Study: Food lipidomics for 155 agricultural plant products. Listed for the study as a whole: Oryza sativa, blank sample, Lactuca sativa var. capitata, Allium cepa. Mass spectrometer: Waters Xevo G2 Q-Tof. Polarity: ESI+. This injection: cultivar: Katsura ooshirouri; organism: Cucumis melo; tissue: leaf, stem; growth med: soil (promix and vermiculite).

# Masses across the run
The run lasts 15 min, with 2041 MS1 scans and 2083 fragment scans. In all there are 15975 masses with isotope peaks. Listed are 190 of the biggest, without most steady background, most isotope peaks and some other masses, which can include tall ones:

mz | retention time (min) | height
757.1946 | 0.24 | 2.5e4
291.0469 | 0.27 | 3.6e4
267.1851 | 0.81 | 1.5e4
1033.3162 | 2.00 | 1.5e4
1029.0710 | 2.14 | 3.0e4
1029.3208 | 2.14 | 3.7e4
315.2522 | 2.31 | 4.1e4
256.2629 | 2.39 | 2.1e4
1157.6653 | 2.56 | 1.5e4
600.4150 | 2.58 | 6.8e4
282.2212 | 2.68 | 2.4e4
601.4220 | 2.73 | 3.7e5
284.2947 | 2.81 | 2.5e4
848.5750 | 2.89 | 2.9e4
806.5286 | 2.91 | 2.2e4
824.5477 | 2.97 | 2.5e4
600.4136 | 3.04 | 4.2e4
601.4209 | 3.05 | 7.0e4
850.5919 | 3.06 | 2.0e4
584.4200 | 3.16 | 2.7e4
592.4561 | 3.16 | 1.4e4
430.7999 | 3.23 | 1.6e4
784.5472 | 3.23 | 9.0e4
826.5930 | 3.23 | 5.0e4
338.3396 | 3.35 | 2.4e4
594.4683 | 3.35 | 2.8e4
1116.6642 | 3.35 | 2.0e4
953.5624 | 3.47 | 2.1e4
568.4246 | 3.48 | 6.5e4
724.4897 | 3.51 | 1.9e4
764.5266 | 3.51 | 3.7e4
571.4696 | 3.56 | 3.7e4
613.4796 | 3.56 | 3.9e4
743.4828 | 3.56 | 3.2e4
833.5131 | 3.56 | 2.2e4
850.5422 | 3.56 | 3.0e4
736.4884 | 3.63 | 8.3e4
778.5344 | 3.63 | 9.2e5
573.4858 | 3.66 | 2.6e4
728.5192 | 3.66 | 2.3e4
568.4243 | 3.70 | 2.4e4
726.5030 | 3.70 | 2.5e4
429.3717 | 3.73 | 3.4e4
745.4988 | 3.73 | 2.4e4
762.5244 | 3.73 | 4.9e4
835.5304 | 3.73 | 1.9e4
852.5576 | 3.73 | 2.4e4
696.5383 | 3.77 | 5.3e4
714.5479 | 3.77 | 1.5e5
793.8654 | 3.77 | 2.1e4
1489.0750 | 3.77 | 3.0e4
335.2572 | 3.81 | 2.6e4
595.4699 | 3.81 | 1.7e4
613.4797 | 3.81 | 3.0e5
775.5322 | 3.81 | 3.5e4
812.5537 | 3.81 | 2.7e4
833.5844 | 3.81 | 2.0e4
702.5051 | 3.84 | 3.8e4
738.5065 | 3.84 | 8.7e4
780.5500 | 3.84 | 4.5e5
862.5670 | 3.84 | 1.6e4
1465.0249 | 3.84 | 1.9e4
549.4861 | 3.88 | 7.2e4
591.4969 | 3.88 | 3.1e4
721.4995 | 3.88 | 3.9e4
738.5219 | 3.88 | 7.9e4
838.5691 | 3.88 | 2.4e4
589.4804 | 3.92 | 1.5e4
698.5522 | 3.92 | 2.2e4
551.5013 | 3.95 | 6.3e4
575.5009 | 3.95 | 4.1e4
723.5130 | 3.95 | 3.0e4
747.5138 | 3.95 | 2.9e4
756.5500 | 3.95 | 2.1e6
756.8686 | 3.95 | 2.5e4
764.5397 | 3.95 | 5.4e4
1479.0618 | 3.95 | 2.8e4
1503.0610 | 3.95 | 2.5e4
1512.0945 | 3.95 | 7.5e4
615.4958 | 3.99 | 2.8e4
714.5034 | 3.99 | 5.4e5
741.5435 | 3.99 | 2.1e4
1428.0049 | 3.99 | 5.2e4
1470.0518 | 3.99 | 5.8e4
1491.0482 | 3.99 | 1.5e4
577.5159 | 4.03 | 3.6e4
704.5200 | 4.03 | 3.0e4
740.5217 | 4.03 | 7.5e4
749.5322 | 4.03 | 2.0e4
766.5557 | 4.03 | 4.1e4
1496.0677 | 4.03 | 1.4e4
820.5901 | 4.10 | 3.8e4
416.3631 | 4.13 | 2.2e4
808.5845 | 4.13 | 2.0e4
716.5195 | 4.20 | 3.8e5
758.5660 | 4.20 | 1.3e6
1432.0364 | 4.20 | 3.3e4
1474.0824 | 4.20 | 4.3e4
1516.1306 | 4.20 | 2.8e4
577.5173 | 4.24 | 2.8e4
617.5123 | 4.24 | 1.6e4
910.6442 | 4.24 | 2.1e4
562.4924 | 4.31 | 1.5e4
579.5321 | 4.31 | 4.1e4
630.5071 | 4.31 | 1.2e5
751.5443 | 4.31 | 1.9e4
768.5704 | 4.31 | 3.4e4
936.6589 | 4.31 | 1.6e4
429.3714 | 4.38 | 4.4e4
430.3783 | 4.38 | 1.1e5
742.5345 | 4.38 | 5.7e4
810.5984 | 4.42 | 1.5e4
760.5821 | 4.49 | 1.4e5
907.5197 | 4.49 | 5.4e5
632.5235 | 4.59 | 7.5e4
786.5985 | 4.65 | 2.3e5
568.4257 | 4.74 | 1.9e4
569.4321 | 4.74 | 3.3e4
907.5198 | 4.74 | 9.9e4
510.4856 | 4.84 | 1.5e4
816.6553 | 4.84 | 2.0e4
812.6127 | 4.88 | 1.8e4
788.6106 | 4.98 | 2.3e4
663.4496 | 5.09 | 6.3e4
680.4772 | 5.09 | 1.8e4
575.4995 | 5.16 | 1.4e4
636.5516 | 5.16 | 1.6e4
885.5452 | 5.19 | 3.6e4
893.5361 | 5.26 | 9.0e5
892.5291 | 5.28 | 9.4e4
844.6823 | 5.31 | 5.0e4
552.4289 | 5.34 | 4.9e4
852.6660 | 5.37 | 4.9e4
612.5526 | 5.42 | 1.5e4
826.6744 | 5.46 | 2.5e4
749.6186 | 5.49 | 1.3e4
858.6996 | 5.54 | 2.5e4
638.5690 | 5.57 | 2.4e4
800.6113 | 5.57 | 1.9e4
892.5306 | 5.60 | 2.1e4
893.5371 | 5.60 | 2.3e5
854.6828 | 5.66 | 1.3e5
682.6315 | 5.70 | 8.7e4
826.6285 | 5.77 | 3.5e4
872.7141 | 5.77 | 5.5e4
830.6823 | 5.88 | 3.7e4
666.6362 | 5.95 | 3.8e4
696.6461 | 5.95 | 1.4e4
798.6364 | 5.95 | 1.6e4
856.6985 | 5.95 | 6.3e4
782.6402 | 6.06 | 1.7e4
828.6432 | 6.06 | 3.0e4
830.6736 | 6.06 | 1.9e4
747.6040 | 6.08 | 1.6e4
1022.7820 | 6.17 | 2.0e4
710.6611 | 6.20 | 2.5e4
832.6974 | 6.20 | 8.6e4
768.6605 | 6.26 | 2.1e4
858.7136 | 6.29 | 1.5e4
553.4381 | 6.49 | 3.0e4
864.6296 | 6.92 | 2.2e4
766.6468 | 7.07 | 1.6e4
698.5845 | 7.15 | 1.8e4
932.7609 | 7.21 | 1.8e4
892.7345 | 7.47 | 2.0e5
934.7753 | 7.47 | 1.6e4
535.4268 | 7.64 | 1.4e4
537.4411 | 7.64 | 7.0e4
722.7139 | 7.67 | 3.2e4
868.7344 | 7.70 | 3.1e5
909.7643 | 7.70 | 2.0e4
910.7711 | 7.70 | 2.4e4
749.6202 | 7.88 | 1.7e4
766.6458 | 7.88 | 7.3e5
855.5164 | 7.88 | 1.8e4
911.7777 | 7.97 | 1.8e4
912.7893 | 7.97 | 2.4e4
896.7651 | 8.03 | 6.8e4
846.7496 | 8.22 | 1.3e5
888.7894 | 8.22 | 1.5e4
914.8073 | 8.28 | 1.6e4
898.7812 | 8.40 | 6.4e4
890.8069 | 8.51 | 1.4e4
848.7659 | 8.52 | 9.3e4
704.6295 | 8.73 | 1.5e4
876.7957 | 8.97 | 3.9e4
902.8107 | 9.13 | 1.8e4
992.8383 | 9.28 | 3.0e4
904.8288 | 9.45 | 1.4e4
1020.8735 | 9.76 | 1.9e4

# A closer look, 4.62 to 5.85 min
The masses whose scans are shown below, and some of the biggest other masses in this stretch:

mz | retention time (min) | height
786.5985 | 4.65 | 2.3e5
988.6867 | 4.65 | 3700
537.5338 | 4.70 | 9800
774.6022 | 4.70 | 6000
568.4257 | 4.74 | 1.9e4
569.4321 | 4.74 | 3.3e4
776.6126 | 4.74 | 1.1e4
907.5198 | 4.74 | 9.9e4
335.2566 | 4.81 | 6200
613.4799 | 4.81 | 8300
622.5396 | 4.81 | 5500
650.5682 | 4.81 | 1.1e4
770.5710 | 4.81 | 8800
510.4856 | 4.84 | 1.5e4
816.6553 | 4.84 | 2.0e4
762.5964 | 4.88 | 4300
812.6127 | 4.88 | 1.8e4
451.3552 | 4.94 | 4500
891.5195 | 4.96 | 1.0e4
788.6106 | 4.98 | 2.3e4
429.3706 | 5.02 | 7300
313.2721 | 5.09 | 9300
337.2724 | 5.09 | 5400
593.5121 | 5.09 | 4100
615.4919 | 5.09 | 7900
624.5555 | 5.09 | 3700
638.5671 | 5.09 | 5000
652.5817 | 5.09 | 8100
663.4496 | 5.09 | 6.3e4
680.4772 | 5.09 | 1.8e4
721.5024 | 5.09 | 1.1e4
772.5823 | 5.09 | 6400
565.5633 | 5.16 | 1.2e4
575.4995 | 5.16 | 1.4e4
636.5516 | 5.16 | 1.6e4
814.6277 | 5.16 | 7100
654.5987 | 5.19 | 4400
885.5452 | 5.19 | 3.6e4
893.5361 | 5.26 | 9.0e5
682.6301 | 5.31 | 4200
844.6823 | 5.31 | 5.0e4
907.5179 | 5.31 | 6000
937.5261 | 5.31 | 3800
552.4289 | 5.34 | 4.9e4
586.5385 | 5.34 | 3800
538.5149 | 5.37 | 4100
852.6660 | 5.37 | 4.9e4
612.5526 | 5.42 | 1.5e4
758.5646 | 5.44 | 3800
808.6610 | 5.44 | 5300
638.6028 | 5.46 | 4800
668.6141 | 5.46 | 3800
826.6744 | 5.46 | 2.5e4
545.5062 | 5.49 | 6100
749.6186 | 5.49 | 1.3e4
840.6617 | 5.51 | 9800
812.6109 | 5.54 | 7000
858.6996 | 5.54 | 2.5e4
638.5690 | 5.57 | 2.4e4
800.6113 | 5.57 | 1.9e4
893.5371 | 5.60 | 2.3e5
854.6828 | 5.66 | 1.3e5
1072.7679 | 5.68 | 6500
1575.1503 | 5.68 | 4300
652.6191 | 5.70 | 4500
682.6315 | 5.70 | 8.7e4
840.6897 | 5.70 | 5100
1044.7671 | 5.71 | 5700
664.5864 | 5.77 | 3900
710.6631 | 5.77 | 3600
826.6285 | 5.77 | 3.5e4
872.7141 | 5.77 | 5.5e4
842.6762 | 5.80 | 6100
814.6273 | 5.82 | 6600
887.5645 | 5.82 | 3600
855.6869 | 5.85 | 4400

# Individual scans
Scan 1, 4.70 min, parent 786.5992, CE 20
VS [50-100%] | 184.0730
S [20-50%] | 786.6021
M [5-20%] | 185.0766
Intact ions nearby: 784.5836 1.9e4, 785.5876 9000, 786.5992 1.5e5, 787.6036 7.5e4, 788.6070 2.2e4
The ion is C44H85NO8P+. Estimated probability 0.99.
Peaks:
  184.0730: C5H15NO4P+
  786.6021: C44H85NO8P+ (precursor)

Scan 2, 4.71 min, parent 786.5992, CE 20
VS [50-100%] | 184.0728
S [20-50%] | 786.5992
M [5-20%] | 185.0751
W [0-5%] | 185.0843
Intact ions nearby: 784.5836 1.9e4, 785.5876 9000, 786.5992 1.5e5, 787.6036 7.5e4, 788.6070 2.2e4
The ion is C44H85NO8P+. Estimated probability 1.00. Likely class: Glycerophospholipids.
Peaks:
  184.0728: C5H15NO4P+
  786.5992: C44H85NO8P+ (precursor)

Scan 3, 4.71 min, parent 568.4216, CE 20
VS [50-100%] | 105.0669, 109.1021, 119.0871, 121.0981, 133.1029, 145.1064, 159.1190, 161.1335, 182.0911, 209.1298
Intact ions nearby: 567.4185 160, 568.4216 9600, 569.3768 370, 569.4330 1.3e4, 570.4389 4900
No formula scored well. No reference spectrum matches.

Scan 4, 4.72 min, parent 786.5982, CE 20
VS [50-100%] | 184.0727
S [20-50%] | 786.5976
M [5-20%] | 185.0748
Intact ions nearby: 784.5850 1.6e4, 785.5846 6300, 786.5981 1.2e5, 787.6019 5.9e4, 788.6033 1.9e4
The ion is C44H85NO8P+. Estimated probability 0.96. Likely class: Glycerophospholipids.
Peaks:
  184.0727: C5H15NO4P+
  786.5976: C44H85NO8P+ (precursor)

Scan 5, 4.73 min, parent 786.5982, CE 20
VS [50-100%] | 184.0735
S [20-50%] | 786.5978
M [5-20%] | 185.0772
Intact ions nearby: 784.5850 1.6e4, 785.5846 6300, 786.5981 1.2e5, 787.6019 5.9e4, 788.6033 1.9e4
The ion is C44H85NO8P+. Estimated probability 0.96.
Peaks:
  184.0735: C5H15NO4P+
  786.5978: C44H85NO8P+ (precursor)

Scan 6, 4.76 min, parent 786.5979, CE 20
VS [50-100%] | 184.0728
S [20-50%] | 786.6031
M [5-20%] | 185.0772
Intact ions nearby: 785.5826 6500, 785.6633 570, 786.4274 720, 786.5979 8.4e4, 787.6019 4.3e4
The ion is C44H85NO8P+. Estimated probability 0.96. Likely class: Glycerophospholipids.
Peaks:
  184.0728: C5H15NO4P+
  786.6031: C44H85NO8P+ (precursor)

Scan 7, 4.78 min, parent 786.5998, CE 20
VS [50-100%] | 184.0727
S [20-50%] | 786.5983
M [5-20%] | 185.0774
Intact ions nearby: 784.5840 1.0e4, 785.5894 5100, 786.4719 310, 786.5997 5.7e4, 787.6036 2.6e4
The ion is C44H85NO8P+. Estimated probability 0.96. Likely class: Glycerophospholipids.
Peaks:
  184.0727: C5H15NO4P+
  786.5983: C44H85NO8P+ (precursor)

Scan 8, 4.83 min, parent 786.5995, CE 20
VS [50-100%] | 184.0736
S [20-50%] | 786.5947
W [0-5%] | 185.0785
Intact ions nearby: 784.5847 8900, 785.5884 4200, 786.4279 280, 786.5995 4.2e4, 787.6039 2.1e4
Lipid: PC 36:2 (C44H84NO8P, [M+H]+).
Peaks:
  184.0736: C5H15NO4P+
  786.5947: C44H85NO8P+ (precursor)

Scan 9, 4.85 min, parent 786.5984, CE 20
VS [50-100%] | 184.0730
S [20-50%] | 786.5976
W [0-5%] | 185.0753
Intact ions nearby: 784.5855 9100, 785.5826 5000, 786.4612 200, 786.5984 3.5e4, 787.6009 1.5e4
Level 3: PC 36:2 | C44H84NO8P | [M+H]+. Sum composition; the individual chains are not resolved.
Peaks:
  184.0730: C5H15NO4P+
  786.5976: C44H85NO8P+ (precursor)

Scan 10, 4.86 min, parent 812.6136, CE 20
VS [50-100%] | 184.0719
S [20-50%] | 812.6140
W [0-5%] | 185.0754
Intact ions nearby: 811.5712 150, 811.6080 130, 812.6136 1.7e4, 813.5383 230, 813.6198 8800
PC 38:3, C46H86NO8P, [M+H]+; phosphatidylcholine by its class-specific fragments.

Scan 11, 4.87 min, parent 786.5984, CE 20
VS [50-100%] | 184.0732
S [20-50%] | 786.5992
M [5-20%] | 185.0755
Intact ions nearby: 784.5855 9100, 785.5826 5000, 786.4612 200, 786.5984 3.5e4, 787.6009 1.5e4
The ion is C44H85NO8P+. Estimated probability 0.99.
Peaks:
  184.0732: C5H15NO4P+
  786.5992: C44H85NO8P+ (precursor)

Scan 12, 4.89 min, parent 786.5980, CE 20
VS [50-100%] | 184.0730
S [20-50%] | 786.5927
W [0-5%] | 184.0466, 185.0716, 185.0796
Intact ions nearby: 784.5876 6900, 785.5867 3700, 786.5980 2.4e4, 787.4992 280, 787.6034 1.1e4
Level 3: PC 36:2 | C44H84NO8P | [M+H]+.
Peaks:
  184.0730: C5H15NO4P+
  786.5927: C44H85NO8P+ (precursor)

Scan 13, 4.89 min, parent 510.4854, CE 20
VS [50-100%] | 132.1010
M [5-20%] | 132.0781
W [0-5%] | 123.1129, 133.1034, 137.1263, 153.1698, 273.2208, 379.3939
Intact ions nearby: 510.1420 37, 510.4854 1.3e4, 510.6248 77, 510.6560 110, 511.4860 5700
The ion is C32H64NO3+. A better scan would help confirm this. Estimated probability 0.93.
Peaks:
  132.1010: C6H14NO2+

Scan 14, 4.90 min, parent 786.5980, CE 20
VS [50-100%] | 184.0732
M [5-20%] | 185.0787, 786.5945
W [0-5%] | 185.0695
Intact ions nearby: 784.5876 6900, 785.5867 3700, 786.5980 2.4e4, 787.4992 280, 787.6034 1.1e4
The ion is C44H85NO8P+. Estimated probability 1.00. Likely class: Glycerophospholipids.
Peaks:
  184.0732: C5H15NO4P+
  786.5945: C44H85NO8P+ (precursor)

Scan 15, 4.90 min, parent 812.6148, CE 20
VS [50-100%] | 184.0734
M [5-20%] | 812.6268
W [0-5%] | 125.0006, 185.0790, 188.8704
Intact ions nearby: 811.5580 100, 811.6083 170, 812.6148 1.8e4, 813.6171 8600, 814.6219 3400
PC 38:3, C46H86NO8P, [M+H]+; phosphatidylcholine by its class-specific fragments.
Peaks:
  125.0006: C2H6O4P+
  184.0734: C5H15NO4P+

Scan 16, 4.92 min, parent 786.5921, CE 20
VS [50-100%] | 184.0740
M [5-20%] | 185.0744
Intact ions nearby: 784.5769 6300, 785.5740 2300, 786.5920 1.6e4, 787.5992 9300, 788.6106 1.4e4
The ion is C44H85NO8P+. Estimated probability 1.00. Likely class: Glycerophospholipids.
Peaks:
  184.0740: C5H15NO4P+

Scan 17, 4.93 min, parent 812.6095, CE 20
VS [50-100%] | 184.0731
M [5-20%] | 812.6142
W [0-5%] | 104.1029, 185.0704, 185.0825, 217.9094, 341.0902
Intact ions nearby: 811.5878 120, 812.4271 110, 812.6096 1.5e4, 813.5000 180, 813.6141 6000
Fragments are those of a phosphatidylcholine. Mass fits PC 38:3, C46H86NO8P, as [M+H]+.
Peaks:
  184.0731: C5H15NO4P+
  812.6142: C46H87NO8P+ (precursor)

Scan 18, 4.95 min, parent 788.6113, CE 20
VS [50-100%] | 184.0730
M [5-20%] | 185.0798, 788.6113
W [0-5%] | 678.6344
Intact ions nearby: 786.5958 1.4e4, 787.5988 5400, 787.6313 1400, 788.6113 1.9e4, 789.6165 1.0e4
Level 3: PC 36:1 | C44H86NO8P | [M+H]+.
Peaks:
  184.0730: C5H15NO4P+
  788.6113: C44H87NO8P+ (precursor)

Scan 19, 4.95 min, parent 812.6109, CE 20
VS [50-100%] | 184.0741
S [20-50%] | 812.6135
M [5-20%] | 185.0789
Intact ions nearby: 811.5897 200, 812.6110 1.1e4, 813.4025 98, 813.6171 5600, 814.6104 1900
Likely formula C46H86NO8P ([M+H]+, ion C46H87NO8P+). Estimated probability 0.99. Likely class: Glycerophospholipids.
Peaks:
  184.0741: C5H15NO4P+
  812.6135: C46H87NO8P+ (precursor)

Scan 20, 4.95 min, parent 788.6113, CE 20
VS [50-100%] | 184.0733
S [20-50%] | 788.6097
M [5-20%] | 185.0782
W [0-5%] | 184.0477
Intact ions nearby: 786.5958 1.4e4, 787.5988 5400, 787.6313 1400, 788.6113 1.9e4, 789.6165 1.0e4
Lipid: PC 36:1 (C44H86NO8P, [M+H]+).
Peaks:
  184.0733: C5H15NO4P+
  788.6097: C44H87NO8P+ (precursor)

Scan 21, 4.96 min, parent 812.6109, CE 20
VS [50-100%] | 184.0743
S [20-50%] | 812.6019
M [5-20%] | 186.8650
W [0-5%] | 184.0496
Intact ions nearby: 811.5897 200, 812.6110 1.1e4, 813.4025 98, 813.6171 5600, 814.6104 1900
Fragments are those of a phosphatidylcholine. Mass fits PC 38:3, C46H86NO8P, as [M+H]+.
Peaks:
  184.0743: C5H15NO4P+

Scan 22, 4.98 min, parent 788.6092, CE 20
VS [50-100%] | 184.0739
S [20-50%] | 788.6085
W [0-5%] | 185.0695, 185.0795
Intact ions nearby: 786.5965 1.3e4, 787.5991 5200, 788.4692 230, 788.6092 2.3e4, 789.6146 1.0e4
Lipid: PC 36:1 (C44H86NO8P, [M+H]+).
Peaks:
  184.0739: C5H15NO4P+
  788.6085: C44H87NO8P+ (precursor)

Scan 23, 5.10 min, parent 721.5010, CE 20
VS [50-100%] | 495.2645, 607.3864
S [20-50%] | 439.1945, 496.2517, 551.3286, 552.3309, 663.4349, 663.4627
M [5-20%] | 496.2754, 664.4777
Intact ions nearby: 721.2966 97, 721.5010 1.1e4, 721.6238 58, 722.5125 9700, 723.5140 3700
Ion formula probably C44H70N2O4P+. This ion alone may not settle the call. Estimated probability 0.83.
Peaks:
  495.2645: C30H40O4P+
  496.2754: C30H41O4P+•
  551.3286: C34H48O4P+
  663.4627: C41H64N2O3P+

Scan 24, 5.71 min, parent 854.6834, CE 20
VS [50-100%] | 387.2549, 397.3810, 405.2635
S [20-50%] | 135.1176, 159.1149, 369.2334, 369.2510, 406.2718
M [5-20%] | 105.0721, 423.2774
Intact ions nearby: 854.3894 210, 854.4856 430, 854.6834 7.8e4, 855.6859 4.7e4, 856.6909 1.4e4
The ion is C53H92NO7+. A better scan would help confirm this. Estimated probability 0.90.
Peaks:
  135.1176: C10H15+
  369.2510: C20H35NO5+•
  397.3810: C29H49+
  405.2635: C24H37O5+
  406.2718: C24H38O5+•
  423.2774: C27H37NO3+•

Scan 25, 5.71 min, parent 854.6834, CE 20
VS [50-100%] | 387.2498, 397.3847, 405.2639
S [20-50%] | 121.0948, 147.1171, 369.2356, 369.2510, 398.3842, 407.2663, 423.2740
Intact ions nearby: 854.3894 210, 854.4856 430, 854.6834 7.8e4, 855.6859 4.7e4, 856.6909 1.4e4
Ion formula probably C53H92NO7+. Estimated probability 0.75.
Peaks:
  147.1171: C11H15+
  369.2510: C20H35NO5+•
  397.3847: C29H49+
  405.2639: C24H37O5+
  423.2740: C24H39O6+

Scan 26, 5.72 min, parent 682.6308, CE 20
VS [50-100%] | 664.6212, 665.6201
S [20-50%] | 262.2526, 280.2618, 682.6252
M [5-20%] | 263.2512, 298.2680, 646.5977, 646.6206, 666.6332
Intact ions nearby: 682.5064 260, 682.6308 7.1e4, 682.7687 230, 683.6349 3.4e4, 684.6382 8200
Likely formula C42H83NO5 ([M+H]+, ion C42H84NO5+). A better scan would help confirm this. Estimated probability 0.70.
Peaks:
  262.2526: C18H32N+
  664.6212: C42H82NO4+

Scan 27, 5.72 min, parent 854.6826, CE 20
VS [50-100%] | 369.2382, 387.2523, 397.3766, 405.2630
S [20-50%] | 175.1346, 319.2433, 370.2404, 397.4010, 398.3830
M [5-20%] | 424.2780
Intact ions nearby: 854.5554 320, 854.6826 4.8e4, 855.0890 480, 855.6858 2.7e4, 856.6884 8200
The ion is C53H92NO7+. A better scan would help confirm this.

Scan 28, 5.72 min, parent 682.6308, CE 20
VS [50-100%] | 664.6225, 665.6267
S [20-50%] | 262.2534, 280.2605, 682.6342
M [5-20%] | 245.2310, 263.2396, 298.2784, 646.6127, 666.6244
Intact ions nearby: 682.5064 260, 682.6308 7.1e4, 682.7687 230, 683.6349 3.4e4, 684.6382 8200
Likely formula C42H83NO5 ([M+H]+, ion C42H84NO5+). A better scan would help confirm this. Estimated probability 0.70.
Peaks:
  262.2534: C18H32N+
  646.6127: C42H80NO3+
  664.6225: C42H82NO4+
  682.6342: C42H84NO5+ (precursor)

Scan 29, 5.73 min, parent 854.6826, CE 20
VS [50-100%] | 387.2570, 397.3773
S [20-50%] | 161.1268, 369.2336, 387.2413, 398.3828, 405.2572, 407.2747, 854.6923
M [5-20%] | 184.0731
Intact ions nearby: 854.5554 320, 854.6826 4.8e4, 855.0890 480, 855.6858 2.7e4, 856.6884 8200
The ion is C53H92NO7+. A better scan would help confirm this.

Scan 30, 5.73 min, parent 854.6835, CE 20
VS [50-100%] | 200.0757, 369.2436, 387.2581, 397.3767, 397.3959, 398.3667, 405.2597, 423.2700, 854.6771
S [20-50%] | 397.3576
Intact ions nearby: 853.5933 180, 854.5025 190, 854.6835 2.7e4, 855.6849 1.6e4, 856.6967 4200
No formula scored well. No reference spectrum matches.

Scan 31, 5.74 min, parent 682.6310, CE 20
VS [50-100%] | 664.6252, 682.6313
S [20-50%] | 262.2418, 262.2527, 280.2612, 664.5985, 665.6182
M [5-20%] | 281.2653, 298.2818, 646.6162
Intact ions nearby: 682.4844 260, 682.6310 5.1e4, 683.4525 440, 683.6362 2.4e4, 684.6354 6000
Likely formula C42H83NO5 ([M+H]+, ion C42H84NO5+). A better scan would help confirm this. Estimated probability 0.70.
Peaks:
  262.2527: C18H32N+
  646.6162: C42H80NO3+
  664.6252: C42H82NO4+
  682.6313: C42H84NO5+ (precursor)

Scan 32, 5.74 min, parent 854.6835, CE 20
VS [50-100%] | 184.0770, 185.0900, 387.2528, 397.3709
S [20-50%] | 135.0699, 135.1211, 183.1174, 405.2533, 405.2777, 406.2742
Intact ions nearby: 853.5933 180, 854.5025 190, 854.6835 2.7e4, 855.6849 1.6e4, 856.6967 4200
No formula scored well. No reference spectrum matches.

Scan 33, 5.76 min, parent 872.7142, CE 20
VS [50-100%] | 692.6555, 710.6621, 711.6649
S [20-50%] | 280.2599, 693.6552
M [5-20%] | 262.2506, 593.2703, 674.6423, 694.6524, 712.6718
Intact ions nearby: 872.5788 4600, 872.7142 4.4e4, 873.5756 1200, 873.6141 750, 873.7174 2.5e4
The ion is C50H98NO10+. Estimated probability 0.99. Likely class: Sphingolipids.
Peaks:
  674.6423: C44H84NO3+
  692.6555: C44H86NO4+
  693.6552: C48H85O2+
  694.6524: C47H84NO2+
  711.6649: C48H87O3+

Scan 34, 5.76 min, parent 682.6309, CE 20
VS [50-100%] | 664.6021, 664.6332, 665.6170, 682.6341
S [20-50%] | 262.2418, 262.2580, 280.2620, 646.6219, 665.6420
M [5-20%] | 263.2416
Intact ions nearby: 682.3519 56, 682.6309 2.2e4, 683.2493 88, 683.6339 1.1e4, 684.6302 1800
The ion is C42H84NO5+. A better scan would help confirm this. Some main peaks are unassigned, so the spectrum may be mixed.

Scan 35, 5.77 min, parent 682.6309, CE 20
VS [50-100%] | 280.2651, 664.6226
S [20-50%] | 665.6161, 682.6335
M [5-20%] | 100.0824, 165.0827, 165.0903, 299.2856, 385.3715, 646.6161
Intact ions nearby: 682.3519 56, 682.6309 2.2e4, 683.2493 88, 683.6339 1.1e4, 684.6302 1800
Likely formula C42H83NO5 ([M+H]+, ion C42H84NO5+). Estimated probability 0.75.
Peaks:
  165.0903: C10H13O2+
  646.6161: C42H80NO3+
  664.6226: C42H82NO4+
  682.6335: C42H84NO5+ (precursor)

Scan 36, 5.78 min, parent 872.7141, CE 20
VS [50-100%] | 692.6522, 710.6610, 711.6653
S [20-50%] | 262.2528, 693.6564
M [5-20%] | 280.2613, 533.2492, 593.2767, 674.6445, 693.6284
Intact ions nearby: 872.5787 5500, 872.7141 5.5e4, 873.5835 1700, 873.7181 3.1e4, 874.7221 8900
The ion is C50H98NO10+. Estimated probability 0.99.
Peaks:
  262.2528: C18H32N+
  674.6445: C44H84NO3+
  692.6522: C44H86NO4+
  693.6564: C48H85O2+
  711.6653: C48H87O3+

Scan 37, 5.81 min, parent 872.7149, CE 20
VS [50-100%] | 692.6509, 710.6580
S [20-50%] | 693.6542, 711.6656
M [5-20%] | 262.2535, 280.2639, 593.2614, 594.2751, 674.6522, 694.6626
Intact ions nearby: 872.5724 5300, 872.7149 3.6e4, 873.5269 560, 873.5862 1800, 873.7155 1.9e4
Likely formula C50H97NO10 ([M+H]+, ion C50H98NO10+). A better scan would help confirm this. Estimated probability 0.86.
Peaks:
  262.2535: C18H32N+
  280.2639: C18H34NO+
  693.6542: C48H85O2+
  710.6580: C48H86O3+•
  711.6656: C48H87O3+

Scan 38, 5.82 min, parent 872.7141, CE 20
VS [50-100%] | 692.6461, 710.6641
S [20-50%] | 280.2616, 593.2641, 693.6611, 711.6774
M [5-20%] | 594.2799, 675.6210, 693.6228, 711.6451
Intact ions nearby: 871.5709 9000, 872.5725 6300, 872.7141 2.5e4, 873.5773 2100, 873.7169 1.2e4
Likely formula C50H97NO10 ([M+H]+, ion C50H98NO10+). A better scan would help confirm this. Estimated probability 0.92.
Peaks:
  692.6461: C48H84O2+•
  710.6641: C44H88NO5+

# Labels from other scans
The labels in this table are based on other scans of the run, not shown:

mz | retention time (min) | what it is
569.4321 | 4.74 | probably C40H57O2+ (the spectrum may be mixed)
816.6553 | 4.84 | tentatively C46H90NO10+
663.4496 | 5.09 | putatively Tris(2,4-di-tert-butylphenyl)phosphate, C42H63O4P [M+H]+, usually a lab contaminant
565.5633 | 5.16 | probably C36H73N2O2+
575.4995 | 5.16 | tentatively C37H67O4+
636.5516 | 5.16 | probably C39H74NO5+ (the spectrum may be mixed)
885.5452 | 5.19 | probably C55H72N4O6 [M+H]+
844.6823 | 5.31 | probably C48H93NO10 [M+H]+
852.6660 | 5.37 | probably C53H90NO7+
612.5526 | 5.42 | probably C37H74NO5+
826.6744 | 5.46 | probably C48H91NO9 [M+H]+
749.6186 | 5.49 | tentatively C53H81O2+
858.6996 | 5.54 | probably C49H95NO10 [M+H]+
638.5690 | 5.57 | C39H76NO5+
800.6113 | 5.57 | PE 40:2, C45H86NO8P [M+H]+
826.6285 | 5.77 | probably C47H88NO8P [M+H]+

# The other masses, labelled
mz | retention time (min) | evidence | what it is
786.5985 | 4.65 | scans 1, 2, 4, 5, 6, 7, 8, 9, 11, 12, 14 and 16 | PC 36:2, C44H84NO8P [M+H]+
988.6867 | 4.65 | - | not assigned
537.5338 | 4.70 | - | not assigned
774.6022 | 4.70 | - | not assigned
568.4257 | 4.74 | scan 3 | not assigned
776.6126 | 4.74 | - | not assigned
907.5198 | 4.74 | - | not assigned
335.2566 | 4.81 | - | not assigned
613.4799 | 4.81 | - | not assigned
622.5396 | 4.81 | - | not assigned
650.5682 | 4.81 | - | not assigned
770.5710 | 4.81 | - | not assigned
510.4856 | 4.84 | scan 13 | probably C32H64NO3+
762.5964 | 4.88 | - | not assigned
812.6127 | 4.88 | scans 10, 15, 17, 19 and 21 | PC 38:3, C46H86NO8P [M+H]+
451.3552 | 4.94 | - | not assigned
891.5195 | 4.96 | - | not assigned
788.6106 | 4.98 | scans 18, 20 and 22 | PC 36:1, C44H86NO8P [M+H]+
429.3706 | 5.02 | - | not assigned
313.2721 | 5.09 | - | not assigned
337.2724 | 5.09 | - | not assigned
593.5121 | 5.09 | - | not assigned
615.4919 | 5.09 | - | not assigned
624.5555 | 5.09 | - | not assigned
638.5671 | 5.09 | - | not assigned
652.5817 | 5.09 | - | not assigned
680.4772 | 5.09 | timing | probably [M+NH4]+ of the molecule that gives 663.4496 (putatively Tris(2,4-di-tert-butylphenyl)phosphate), usually a lab contaminant
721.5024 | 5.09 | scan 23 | tentatively C44H70N2O4P+
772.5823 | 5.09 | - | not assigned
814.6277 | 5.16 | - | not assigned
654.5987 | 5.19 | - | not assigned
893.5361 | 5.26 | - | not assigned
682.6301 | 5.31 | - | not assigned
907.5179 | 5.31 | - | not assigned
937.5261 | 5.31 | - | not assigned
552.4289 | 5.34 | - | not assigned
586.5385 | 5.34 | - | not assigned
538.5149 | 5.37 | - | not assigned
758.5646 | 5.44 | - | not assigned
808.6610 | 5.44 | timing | probably [M+H-H2O]+ of the molecule that gives 826.6744 (C48H91NO9)
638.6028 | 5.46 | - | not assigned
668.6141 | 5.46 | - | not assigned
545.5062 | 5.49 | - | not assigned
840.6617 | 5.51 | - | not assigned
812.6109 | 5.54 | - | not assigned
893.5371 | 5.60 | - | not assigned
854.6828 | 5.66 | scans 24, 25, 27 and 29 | probably C53H92NO7+
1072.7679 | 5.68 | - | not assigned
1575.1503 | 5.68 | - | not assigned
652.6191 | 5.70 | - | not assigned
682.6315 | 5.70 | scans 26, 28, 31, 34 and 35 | probably C42H83NO5 [M+H]+
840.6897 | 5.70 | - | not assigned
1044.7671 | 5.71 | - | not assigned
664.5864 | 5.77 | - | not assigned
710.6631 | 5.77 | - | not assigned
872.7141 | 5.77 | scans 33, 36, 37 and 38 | probably C50H97NO10 [M+H]+
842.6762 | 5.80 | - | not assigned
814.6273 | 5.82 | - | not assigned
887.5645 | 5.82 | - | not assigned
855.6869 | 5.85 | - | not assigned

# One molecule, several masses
- At 5.09 min, 2 masses probably come from one molecule, putatively Tris(2,4-di-tert-butylphenyl)phosphate (C42H63O4P), usually a lab contaminant: 663.4496 [M+H]+ and 680.4772 [M+NH4]+.
- At 5.46 min, 2 masses probably come from one molecule, C48H91NO9: 826.6744 [M+H]+ and 808.6610 [M+H-H2O]+.